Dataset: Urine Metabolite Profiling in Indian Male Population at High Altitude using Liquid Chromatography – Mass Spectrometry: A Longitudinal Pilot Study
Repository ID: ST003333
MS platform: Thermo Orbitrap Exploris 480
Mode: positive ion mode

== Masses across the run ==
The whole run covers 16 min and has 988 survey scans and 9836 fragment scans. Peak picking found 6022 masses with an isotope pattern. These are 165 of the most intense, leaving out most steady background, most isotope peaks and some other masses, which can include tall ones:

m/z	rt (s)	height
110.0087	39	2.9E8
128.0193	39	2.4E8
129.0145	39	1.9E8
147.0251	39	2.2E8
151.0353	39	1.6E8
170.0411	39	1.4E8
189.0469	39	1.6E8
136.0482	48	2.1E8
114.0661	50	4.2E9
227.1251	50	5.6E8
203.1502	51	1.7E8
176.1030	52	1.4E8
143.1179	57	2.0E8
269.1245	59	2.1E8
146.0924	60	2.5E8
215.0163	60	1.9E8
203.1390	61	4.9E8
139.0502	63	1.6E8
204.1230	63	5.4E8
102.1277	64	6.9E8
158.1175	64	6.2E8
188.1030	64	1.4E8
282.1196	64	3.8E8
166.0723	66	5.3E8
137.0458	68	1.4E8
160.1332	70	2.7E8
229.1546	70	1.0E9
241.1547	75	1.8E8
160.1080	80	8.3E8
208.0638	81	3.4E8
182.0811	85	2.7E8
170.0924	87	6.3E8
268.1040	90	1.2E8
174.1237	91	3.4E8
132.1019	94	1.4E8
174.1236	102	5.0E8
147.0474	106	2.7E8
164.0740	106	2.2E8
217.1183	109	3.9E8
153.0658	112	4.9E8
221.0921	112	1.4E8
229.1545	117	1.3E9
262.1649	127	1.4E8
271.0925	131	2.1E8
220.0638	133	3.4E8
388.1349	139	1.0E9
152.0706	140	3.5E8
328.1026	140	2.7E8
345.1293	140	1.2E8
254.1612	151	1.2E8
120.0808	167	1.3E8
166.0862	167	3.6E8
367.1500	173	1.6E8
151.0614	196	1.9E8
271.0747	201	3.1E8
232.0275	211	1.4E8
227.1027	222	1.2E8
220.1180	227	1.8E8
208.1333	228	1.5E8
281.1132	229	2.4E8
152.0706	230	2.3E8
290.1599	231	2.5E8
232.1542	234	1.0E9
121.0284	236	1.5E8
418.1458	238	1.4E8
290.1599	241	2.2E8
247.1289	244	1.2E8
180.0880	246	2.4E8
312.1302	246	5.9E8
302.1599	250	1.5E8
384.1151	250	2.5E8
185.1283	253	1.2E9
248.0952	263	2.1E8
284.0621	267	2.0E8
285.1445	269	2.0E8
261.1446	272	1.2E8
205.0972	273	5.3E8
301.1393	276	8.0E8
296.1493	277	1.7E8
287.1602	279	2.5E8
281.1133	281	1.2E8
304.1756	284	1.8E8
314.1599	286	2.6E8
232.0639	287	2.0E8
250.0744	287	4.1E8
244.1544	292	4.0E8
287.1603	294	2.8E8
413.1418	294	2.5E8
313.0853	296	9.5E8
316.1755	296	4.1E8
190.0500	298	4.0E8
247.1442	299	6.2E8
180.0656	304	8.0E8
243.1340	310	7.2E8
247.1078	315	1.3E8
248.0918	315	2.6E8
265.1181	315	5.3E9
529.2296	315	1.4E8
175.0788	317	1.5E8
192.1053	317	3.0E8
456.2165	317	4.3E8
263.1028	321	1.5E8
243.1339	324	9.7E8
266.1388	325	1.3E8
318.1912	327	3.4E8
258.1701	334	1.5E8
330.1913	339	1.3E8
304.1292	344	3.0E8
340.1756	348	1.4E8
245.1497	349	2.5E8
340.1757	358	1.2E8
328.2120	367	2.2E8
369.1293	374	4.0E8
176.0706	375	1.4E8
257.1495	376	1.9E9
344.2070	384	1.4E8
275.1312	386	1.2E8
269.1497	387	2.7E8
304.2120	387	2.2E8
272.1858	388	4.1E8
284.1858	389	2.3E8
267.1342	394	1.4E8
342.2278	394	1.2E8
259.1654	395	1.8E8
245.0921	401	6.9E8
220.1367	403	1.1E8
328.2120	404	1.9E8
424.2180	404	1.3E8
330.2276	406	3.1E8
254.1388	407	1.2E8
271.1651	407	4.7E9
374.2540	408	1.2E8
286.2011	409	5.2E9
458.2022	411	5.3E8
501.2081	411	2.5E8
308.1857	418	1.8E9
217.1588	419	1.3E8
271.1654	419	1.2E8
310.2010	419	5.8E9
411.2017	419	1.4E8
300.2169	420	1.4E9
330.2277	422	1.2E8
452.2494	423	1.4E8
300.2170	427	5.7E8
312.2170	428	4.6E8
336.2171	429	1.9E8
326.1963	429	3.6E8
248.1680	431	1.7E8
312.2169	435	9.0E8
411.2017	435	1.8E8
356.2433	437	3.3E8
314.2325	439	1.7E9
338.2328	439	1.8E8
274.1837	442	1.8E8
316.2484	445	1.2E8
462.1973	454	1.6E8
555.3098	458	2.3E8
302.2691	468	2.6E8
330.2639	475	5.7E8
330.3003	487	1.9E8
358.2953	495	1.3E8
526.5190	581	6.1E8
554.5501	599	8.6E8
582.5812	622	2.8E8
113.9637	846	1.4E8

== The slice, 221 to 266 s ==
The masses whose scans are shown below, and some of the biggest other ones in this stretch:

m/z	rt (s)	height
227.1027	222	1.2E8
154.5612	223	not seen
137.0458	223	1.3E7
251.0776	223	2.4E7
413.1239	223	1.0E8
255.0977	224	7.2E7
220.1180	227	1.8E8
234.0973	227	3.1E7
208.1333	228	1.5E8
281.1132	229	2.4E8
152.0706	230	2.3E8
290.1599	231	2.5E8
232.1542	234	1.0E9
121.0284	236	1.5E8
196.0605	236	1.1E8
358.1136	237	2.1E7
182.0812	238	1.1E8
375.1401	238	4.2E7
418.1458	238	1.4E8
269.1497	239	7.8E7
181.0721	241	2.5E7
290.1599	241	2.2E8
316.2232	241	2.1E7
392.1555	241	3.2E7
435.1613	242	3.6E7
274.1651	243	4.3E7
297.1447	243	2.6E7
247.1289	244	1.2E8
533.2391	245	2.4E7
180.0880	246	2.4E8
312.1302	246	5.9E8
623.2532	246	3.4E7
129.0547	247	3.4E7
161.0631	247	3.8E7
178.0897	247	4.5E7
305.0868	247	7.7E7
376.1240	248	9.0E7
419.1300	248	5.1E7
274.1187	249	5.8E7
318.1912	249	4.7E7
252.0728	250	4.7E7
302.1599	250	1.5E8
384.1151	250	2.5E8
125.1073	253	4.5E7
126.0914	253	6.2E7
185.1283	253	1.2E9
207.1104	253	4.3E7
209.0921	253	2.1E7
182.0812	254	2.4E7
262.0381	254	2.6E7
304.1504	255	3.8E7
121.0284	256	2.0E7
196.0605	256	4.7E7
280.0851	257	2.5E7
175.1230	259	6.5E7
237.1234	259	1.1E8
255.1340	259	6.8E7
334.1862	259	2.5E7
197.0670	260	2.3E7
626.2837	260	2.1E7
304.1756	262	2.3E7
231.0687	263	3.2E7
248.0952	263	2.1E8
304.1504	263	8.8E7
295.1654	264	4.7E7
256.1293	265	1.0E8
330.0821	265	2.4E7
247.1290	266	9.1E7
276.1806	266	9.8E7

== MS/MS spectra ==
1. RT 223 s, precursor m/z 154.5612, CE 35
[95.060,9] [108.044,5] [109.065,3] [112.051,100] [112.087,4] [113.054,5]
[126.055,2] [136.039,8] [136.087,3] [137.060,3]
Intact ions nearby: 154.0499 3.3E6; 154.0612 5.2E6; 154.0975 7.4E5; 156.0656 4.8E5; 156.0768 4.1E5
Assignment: No formula scored well. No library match.

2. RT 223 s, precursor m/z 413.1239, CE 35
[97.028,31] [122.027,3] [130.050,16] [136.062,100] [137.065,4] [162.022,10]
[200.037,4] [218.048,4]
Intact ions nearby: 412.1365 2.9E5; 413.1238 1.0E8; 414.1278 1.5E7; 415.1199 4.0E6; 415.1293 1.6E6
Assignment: Ion C15H21N6O6S+, likely [M+H]+ of C15H20N6O6S; structure open. Confidence 0.99. Likely class: 5'-deoxyribonucleosides.
Peaks:
  97.028 C5H5O2+
  130.050 C5H8NO3+
  136.062 C5H6N5+
  162.022 C5H8NO3S+
  218.048 C8H12NO4S+
Chance of each structure for C15H20N6O6S [M+H]+:
  CC(=O)NC(CSCC1OC(n2cnc3c(N)ncnc32)C(O)C1O)C(=O)O (in silico): 22%
  none of these: 78%

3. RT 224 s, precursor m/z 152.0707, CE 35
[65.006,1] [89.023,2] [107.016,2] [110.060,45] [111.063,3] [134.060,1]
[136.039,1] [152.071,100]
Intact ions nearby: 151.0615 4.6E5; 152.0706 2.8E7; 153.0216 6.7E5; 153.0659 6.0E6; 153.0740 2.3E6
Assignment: Ion formula C8H10NO2+; adduct and structure open. May be an in-source fragment. Confidence 1.00.
Peaks:
  110.060 C6H8NO+
  152.071 C8H10NO2+ (precursor)

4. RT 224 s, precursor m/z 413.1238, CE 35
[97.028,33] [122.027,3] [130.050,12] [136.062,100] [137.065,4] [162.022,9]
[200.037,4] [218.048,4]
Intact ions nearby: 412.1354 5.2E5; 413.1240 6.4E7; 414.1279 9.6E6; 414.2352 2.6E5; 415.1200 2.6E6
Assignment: Ion C15H21N6O6S+, likely [M+H]+ of C15H20N6O6S; structure open. Confidence 0.99.
Peaks:
  97.028 C5H5O2+
  130.050 C5H8NO3+
  136.062 C5H6N5+
  162.022 C5H8NO3S+
  200.037 C8H10NO3S+
  218.048 C8H12NO4S+
Chance of each structure for C15H20N6O6S [M+H]+:
  CC(=O)NC(CSCC1OC(n2cnc3c(N)ncnc32)C(O)C1O)C(=O)O (in silico): 22%
  none of these: 78%

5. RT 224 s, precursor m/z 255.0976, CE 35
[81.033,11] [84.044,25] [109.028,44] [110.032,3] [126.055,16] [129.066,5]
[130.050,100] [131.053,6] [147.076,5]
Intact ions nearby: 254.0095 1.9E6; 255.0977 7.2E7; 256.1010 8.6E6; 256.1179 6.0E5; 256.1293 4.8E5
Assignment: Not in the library, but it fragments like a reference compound (CC=CC=CC(=O)NC(CCC(N)=O)C(=O)O) offset by +13.9793 = +O -H2. Likely C11H14N2O5, observed as [M+H]+. Probably CH2 oxidized to a carbonyl; the site is not known. The link is tentative.
Peaks:
  81.033 C5H5O+
  84.044 C4H6NO+
  109.028 C6H5O2+
  126.055 C6H8NO2+
  129.066 C5H9N2O2+
  130.050 C5H8NO3+
  147.076 C5H11N2O3+

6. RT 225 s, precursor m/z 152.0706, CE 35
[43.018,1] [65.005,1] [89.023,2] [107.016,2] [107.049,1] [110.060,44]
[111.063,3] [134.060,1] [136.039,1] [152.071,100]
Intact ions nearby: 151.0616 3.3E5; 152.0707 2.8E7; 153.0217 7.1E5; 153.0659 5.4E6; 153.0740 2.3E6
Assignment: Ion formula C8H10NO2+; adduct and structure open. May be an in-source fragment. Confidence 1.00.
Peaks:
  110.060 C6H8NO+
  152.071 C8H10NO2+ (precursor)

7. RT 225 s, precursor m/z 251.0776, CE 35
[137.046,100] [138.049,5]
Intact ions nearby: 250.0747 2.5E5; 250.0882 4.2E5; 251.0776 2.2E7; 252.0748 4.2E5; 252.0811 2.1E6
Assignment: Ion formula C10H11N4O4+; adduct and structure open. Confidence 0.98.
Peaks:
  137.046 C5H5N4O+

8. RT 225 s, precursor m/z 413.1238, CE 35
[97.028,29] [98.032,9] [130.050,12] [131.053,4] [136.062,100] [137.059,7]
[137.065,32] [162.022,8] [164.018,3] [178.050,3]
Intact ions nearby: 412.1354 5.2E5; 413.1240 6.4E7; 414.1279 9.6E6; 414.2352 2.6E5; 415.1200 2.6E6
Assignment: Ion C15H21N6O6S+, likely [M+H]+ of C15H20N6O6S; structure open. Confidence 0.96.
Peaks:
  97.028 C5H5O2+
  130.050 C5H8NO3+
  136.062 C5H6N5+
  162.022 C5H8NO3S+
Chance of each structure for C15H20N6O6S [M+H]+:
  CC(=O)NC(CSCC1OC(n2cnc3c(N)ncnc32)C(O)C1O)C(=O)O (in silico): 22%
  none of these: 78%

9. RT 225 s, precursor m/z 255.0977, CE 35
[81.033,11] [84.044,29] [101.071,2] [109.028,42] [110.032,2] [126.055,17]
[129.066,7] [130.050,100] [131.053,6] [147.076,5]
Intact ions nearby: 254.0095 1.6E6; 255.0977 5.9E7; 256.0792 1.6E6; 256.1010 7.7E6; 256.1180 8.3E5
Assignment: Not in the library, but it fragments like a known compound (CC=CC=CC(=O)NC(CCC(N)=O)C(=O)O) offset by +13.9793 = +O -H2. Formula C11H14N2O5, [M+H]+. Likely change: CH2 oxidized to a carbonyl. The link is tentative.
Peaks:
  81.033 C5H5O+
  84.044 C4H6NO+
  101.071 C4H9N2O+
  109.028 C6H5O2+
  126.055 C6H8NO2+
  129.066 C5H9N2O2+
  130.050 C5H8NO3+
  147.076 C5H11N2O3+

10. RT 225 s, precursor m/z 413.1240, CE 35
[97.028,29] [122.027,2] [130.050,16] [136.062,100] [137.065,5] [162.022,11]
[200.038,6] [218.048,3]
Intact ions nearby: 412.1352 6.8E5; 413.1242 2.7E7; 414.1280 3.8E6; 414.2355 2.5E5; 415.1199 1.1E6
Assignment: Ion C15H21N6O6S+, likely [M+H]+ of C15H20N6O6S; structure open. Confidence 0.99.
Peaks:
  97.028 C5H5O2+
  130.050 C5H8NO3+
  136.062 C5H6N5+
  162.022 C5H8NO3S+
  200.038 C8H10NO3S+
Chance of each structure for C15H20N6O6S [M+H]+:
  CC(=O)NC(CSCC1OC(n2cnc3c(N)ncnc32)C(O)C1O)C(=O)O (in silico): 22%
  none of these: 78%

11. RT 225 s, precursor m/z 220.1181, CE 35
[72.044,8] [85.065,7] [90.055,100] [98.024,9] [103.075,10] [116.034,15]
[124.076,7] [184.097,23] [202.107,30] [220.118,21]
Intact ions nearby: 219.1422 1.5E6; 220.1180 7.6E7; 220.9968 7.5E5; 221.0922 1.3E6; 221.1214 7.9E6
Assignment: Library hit: pantothenic acid; C9H17NO5; [M+H]+; CC(C)(CO)C(O)C(=O)NCCC(=O)O.
Peaks:
  72.044 C3H6NO+
  85.065 C5H9O+
  90.055 C3H8NO2+
  98.024 C4H4NO2+
  103.075 C5H11O2+ from *C(O)C(C)(C)CO
  116.034 C4H6NO3+ from *C(=O)NCCC(=O)O
  124.076 C7H10NO+
  184.097 C9H14NO3+
  202.107 C9H16NO4+
  220.118 C9H18NO5+ (precursor)

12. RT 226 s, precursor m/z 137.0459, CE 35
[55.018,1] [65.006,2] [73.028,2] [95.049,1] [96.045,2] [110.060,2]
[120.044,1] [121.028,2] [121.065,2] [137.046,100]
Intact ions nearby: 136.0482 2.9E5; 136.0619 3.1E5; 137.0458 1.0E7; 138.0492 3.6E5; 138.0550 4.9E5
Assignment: Appears at about the same time as scan 7, whose fragments include this mass, so it may be a piece broken off in the ion source. From this scan alone: Ion formula C5H5N4O+; adduct and structure open. A better scan would help confirm this.

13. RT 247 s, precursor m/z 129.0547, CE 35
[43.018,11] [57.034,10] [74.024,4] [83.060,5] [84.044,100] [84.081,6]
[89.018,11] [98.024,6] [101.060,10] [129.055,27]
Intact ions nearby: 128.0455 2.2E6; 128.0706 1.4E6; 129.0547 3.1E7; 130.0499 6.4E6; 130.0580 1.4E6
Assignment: Ion formula C6H9O3+; adduct and structure open. May be an in-source fragment. Some main peaks are unassigned, so the spectrum may be mixed.

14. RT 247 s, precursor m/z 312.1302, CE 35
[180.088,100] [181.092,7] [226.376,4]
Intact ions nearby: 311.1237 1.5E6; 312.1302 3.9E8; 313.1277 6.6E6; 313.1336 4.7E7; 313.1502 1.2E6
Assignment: Tentatively N2,N2-Dimethylguanosine, CN(C)c1nc2c(ncn2C2OC(CO)C(O)C2O)c(=O)[nH]1 or a related isomer (C12H17N5O5, [M+H]+). Confidence 0.52.
Peaks:
  180.088 C7H10N5O+
Chance of each structure for C12H17N5O5 [M+H]+:
  N2,N2-Dimethylguanosine, CN(C)c1nc2c(ncn2C2OC(CO)C(O)C2O)c(=O)[nH]1: 28%
  CCNc1nc2c(=O)[nH]cnc2n1C1OC(CO)C(O)C1O: 4%
  none of these: 68%

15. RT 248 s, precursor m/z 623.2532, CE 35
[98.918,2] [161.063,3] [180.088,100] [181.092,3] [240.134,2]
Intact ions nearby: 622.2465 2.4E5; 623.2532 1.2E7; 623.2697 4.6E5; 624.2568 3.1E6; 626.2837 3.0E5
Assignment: Elutes with scan 14, and together they fit one molecule, C12H17N5O5, as [M+H]+ there and [2M+H]+ here. Tentatively N2,N2-Dimethylguanosine, CN(C)c1nc2c(ncn2C2OC(CO)C(O)C2O)c(=O)[nH]1 or a related isomer (C12H17N5O5, [2M+H]+). Another ion of the same compound would help confirm this. Confidence 0.65.
Peaks:
  180.088 C7H10N5O+

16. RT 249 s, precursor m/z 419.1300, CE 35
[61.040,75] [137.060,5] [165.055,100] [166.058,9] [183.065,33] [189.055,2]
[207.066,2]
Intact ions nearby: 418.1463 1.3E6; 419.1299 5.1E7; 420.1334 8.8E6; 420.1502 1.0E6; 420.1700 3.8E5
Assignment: Tentative formulas, best first: C16H23N2O11+, score 0.90. The first would be C16H22N2O11 as [M+H]+. Assuming C16H23N2O11+: fragment formulas: 183.065 C9H11O4+, 165.055 C9H9O3+, 137.060 C8H9O2+. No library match.

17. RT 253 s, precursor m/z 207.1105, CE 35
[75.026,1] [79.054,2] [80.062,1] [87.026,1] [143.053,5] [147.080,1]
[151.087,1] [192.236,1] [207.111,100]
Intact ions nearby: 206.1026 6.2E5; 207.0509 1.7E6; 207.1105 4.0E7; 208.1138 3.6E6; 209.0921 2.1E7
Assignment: Ion formula C9H16N2NaO2+; adduct and structure open. Another ion of the same compound would help confirm this.

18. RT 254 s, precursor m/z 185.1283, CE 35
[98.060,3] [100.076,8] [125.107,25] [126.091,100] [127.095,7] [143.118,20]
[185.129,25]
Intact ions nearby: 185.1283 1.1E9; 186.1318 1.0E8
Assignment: Ion formula C9H17N2O2+; adduct and structure open. Confidence 1.00.
Peaks:
  100.076 C5H10NO+
  125.107 C7H13N2+
  126.091 C7H12NO+
  143.118 C7H15N2O+
  185.129 C9H17N2O2+ (precursor)

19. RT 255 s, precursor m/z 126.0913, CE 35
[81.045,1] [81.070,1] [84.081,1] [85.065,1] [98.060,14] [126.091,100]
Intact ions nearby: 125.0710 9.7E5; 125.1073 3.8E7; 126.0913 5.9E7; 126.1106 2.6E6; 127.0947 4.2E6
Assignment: Comes out with scan 18, which has this ion among its fragments, so it may be a piece broken off in the ion source. Without that clue: Ion formula C7H12NO+; adduct and structure open. May be an in-source fragment. Confidence 1.00.
Peaks:
  81.070 C6H9+
  84.081 C5H10N+
  85.065 C5H9O+
  98.060 C5H8NO+
  126.091 C7H12NO+ (precursor)

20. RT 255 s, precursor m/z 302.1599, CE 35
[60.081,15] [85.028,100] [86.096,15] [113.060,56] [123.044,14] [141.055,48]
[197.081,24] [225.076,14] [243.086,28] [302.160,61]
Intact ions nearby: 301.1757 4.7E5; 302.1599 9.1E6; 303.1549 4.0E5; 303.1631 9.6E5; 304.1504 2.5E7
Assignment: [M+H]+ of CAR 7:2;O2, C14H23NO6 (rule-based lipid annotation). Only the carbons, unsaturation and extra oxygens of the chain are known.
Peaks:
  60.081 C3H10N+
  85.028 C4H5O2+
  86.096 C5H12N+
  113.060 C6H9O2+
  123.044 C7H7O2+
  141.055 C7H9O3+
  197.081 C10H13O4+
  225.076 C11H13O5+
  243.086 C11H15O6+
  302.160 C14H24NO6+ (precursor)

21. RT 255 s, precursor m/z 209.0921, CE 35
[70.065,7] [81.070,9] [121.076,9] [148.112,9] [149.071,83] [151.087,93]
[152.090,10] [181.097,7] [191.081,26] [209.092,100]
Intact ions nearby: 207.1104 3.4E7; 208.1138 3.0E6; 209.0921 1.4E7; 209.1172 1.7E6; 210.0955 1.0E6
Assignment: Ion C10H13N2O3+, likely [M+H]+ of C10H12N2O3; structure open. Confidence 0.98.
Peaks:
  70.065 C4H8N+
  81.070 C6H9+
  121.076 C7H9N2+
  149.071 C8H9N2O+
  151.087 C8H11N2O+
  181.097 C9H13N2O2+
  191.081 C10H11N2O2+
  209.092 C10H13N2O3+ (precursor)

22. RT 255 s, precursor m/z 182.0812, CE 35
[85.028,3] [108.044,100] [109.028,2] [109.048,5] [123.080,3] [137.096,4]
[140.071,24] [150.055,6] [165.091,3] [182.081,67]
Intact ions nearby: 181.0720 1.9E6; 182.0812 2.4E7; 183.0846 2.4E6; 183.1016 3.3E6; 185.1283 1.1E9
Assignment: Ion formula C9H12NO3+; adduct and structure open. Confidence 1.00.
Peaks:
  108.044 C6H6NO+
  140.071 C7H10NO2+
  150.055 C8H8NO2+
  182.081 C9H12NO3+ (precursor)

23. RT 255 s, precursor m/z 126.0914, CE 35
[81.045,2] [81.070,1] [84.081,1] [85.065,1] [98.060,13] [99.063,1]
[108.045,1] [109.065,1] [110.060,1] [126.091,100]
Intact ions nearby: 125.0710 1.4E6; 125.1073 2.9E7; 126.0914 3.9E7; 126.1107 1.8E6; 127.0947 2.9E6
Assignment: Appears at about the same time as scan 18, which has this ion among its fragments, so it may be a piece broken off in the ion source. Going by this scan only: Ion formula C7H12NO+; adduct and structure open. May be an in-source fragment. Confidence 1.00.
Peaks:
  81.070 C6H9+
  84.081 C5H10N+
  85.065 C5H9O+
  98.060 C5H8NO+
  109.065 C7H9O+
  110.060 C6H8NO+
  126.091 C7H12NO+ (precursor)

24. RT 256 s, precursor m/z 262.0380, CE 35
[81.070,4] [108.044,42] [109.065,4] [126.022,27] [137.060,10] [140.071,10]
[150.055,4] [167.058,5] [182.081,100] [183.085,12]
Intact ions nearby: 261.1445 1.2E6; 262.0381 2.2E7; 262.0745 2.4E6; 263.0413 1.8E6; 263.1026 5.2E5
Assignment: Ion C9H12NO6S+, likely [M+H]+ of C9H11NO6S; structure open. Confidence 1.00. Likely class: Organic sulfuric acids and derivatives.
Peaks:
  81.070 C6H9+
  108.044 C6H6NO+
  126.022 C2H8NO3S+
  137.060 C8H9O2+
  140.071 C7H10NO2+
  150.055 C8H8NO2+
  182.081 C9H12NO3+

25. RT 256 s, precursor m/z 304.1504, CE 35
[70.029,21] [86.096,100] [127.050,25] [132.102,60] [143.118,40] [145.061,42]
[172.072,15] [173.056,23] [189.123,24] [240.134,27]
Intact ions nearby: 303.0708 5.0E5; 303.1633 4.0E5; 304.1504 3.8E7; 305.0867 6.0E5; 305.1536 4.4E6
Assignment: Ion C12H22N3O6+, likely [M+H]+ of C12H21N3O6; structure open. Confidence 0.98.
Peaks:
  70.029 C3H4NO+
  86.096 C5H12N+
  127.050 C5H7N2O2+
  132.102 C6H14NO2+
  143.118 C7H15N2O+
  145.061 C5H9N2O3+
  172.072 C6H10N3O3+
  173.056 C6H9N2O4+
  189.123 C8H17N2O3+
  240.134 C11H18N3O3+
Chance of each structure for C12H21N3O6 [M+H]+:
  Asp-Gly-Leu, CC(C)CC(NC(=O)CNC(=O)C(N)CC(=O)O)C(=O)O: 16%
  Asp-Gly-Ile, CCC(C)C(NC(=O)CNC(=O)C(N)CC(=O)O)C(=O)O: 9%
  none of these: 75%

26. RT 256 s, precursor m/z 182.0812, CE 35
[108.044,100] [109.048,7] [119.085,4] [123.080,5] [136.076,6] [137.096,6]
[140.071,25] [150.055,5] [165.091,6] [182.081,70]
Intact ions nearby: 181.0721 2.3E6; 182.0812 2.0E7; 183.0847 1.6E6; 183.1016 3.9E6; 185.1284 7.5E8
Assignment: Ion formula C9H12NO3+; adduct and structure open. Confidence 1.00.
Peaks:
  108.044 C6H6NO+
  123.080 C8H11O+
  136.076 C8H10NO+
  140.071 C7H10NO2+
  150.055 C8H8NO2+
  182.081 C9H12NO3+ (precursor)

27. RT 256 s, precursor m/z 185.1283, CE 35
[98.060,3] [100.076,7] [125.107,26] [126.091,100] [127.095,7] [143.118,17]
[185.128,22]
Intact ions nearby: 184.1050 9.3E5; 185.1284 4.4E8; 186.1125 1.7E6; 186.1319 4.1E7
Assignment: Ion formula C9H17N2O2+; adduct and structure open. Confidence 1.00.
Peaks:
  100.076 C5H10NO+
  125.107 C7H13N2+
  126.091 C7H12NO+
  143.118 C7H15N2O+
  185.128 C9H17N2O2+ (precursor)

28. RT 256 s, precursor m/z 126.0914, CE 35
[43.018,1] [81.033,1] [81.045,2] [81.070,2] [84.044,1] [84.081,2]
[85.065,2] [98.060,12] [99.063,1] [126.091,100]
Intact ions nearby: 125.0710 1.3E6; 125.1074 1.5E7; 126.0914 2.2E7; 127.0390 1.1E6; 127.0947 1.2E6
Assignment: Elutes with scan 18, which has this ion among its fragments, so it may be a piece broken off in the ion source. Going by this scan only: Ion formula C7H12NO+; adduct and structure open. May be an in-source fragment. Confidence 0.99.
Peaks:
  43.018 C2H3O+
  81.033 C5H5O+
  81.070 C6H9+
  84.044 C4H6NO+
  84.081 C5H10N+
  85.065 C5H9O+
  98.060 C5H8NO+
  126.091 C7H12NO+ (precursor)

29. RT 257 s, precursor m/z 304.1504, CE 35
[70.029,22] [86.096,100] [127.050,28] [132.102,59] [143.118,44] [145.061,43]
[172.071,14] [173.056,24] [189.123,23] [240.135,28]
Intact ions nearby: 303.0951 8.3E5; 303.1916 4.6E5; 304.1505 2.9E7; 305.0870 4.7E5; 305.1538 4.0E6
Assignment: Ion C12H22N3O6+, likely [M+H]+ of C12H21N3O6; structure open. Confidence 0.97. Likely class: Polypeptides.
Peaks:
  70.029 C3H4NO+
  86.096 C5H12N+
  127.050 C5H7N2O2+
  132.102 C6H14NO2+
  143.118 C7H15N2O+
  145.061 C5H9N2O3+
  172.071 C6H10N3O3+
  173.056 C6H9N2O4+
  189.123 C8H17N2O3+
  240.135 C11H18N3O3+
Chance of each structure for C12H21N3O6 [M+H]+:
  Asp-Gly-Leu, CC(C)CC(NC(=O)CNC(=O)C(N)CC(=O)O)C(=O)O: 16%
  Asp-Gly-Ile, CCC(C)C(NC(=O)CNC(=O)C(N)CC(=O)O)C(=O)O: 9%
  none of these: 75%

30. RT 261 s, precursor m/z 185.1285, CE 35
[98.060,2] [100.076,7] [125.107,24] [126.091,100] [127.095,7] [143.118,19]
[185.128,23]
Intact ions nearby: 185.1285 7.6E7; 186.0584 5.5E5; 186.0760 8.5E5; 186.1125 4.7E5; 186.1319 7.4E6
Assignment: Ion formula C9H17N2O2+; adduct and structure open. Confidence 1.00.
Peaks:
  100.076 C5H10NO+
  125.107 C7H13N2+
  126.091 C7H12NO+
  143.118 C7H15N2O+
  185.128 C9H17N2O2+ (precursor)

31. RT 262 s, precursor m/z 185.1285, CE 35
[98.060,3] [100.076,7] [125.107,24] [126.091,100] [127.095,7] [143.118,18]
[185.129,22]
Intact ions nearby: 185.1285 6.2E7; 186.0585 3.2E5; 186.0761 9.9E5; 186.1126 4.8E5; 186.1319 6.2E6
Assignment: Ion formula C9H17N2O2+; adduct and structure open. Confidence 1.00.
Peaks:
  100.076 C5H10NO+
  125.107 C7H13N2+
  126.091 C7H12NO+
  143.118 C7H15N2O+
  185.129 C9H17N2O2+ (precursor)

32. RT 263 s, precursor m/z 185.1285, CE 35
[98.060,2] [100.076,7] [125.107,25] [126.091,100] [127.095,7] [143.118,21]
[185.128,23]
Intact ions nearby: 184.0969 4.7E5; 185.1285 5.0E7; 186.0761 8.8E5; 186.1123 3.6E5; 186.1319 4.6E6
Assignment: Ion formula C9H17N2O2+; adduct and structure open. Confidence 1.00.
Peaks:
  100.076 C5H10NO+
  125.107 C7H13N2+
  126.091 C7H12NO+
  143.118 C7H15N2O+
  185.128 C9H17N2O2+ (precursor)

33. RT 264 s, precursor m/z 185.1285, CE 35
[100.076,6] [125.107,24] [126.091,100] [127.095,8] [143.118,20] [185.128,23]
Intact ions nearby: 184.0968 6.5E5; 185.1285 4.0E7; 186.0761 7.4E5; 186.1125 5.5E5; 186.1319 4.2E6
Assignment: Ion formula C9H17N2O2+; adduct and structure open. Confidence 1.00.
Peaks:
  100.076 C5H10NO+
  125.107 C7H13N2+
  126.091 C7H12NO+
  143.118 C7H15N2O+
  185.128 C9H17N2O2+ (precursor)

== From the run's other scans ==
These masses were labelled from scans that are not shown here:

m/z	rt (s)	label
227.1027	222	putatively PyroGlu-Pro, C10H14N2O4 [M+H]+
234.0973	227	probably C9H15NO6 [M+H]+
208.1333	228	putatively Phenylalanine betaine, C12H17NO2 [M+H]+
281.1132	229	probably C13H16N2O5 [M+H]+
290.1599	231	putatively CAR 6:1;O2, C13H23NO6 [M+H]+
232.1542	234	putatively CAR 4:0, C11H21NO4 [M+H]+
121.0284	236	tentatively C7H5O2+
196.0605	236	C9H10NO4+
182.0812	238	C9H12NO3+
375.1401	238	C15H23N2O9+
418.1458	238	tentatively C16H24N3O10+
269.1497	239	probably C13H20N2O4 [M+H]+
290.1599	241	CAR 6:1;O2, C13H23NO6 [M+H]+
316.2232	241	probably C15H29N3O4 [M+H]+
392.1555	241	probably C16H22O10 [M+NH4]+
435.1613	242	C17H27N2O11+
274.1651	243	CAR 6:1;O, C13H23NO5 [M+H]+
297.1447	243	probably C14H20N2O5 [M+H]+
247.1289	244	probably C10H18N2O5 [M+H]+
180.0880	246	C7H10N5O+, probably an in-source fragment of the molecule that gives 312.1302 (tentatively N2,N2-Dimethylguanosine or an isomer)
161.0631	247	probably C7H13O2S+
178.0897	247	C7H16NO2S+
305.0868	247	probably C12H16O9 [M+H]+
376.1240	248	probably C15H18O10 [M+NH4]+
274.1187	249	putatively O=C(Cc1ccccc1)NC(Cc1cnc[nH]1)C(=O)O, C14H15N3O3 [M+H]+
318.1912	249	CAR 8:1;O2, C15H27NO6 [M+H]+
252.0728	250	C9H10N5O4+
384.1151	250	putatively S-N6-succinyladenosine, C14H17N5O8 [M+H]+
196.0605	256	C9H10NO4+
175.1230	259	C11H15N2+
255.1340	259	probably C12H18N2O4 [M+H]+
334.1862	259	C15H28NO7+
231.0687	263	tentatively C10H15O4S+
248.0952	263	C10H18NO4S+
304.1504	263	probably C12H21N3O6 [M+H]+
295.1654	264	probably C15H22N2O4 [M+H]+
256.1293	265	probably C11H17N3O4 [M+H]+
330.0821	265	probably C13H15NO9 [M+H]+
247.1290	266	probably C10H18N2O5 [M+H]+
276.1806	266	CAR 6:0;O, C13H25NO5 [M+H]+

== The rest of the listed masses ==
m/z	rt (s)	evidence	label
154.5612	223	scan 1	unassigned
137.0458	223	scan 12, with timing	C5H5N4O+, probably an in-source fragment of the molecule that gives 251.0776 (C10H11N4O4+)
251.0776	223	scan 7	C10H11N4O4+
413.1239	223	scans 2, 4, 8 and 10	probably C15H20N6O6S [M+H]+
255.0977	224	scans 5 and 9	probably C11H14N2O5 [M+H]+
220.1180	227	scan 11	putatively pantothenic acid, C9H17NO5 [M+H]+
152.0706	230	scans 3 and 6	C8H10NO2+
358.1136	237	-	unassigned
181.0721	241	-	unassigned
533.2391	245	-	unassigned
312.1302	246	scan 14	tentatively N2,N2-Dimethylguanosine or an isomer, C12H17N5O5 [M+H]+
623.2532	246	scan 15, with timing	probably [2M+H]+ of the molecule that gives 312.1302 (tentatively N2,N2-Dimethylguanosine or an isomer)
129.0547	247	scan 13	probably C6H9O3+ (the spectrum may be mixed)
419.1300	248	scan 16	unassigned
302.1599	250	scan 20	CAR 7:2;O2, C14H23NO6 [M+H]+
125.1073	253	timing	probably an in-source fragment of the molecule that gives 185.1283 (C9H17N2O2+)
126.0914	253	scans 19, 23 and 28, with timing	C7H12NO+, probably an in-source fragment of the molecule that gives 185.1283 (C9H17N2O2+)
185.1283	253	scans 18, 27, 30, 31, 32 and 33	C9H17N2O2+
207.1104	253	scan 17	probably C9H16N2NaO2+
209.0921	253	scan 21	probably C10H12N2O3 [M+H]+
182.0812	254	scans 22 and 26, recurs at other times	C9H12NO3+ (perhaps background, or a peak's tail)
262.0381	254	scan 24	probably C9H11NO6S [M+H]+
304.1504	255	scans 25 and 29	probably C12H21N3O6 [M+H]+
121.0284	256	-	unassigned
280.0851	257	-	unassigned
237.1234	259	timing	probably [M+H-H2O]+ of the molecule that gives 255.1340 (C12H18N2O4)
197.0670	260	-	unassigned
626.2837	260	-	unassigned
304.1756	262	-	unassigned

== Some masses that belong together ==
- At 246 s, 3 masses probably come from one molecule, tentatively N2,N2-Dimethylguanosine or an isomer (C12H17N5O5): 312.1302 [M+H]+, 623.2532 [2M+H]+ and 180.0880 fragment.
- At 259 s, 2 masses probably come from one molecule, C12H18N2O4: 255.1340 [M+H]+ and 237.1234 [M+H-H2O]+.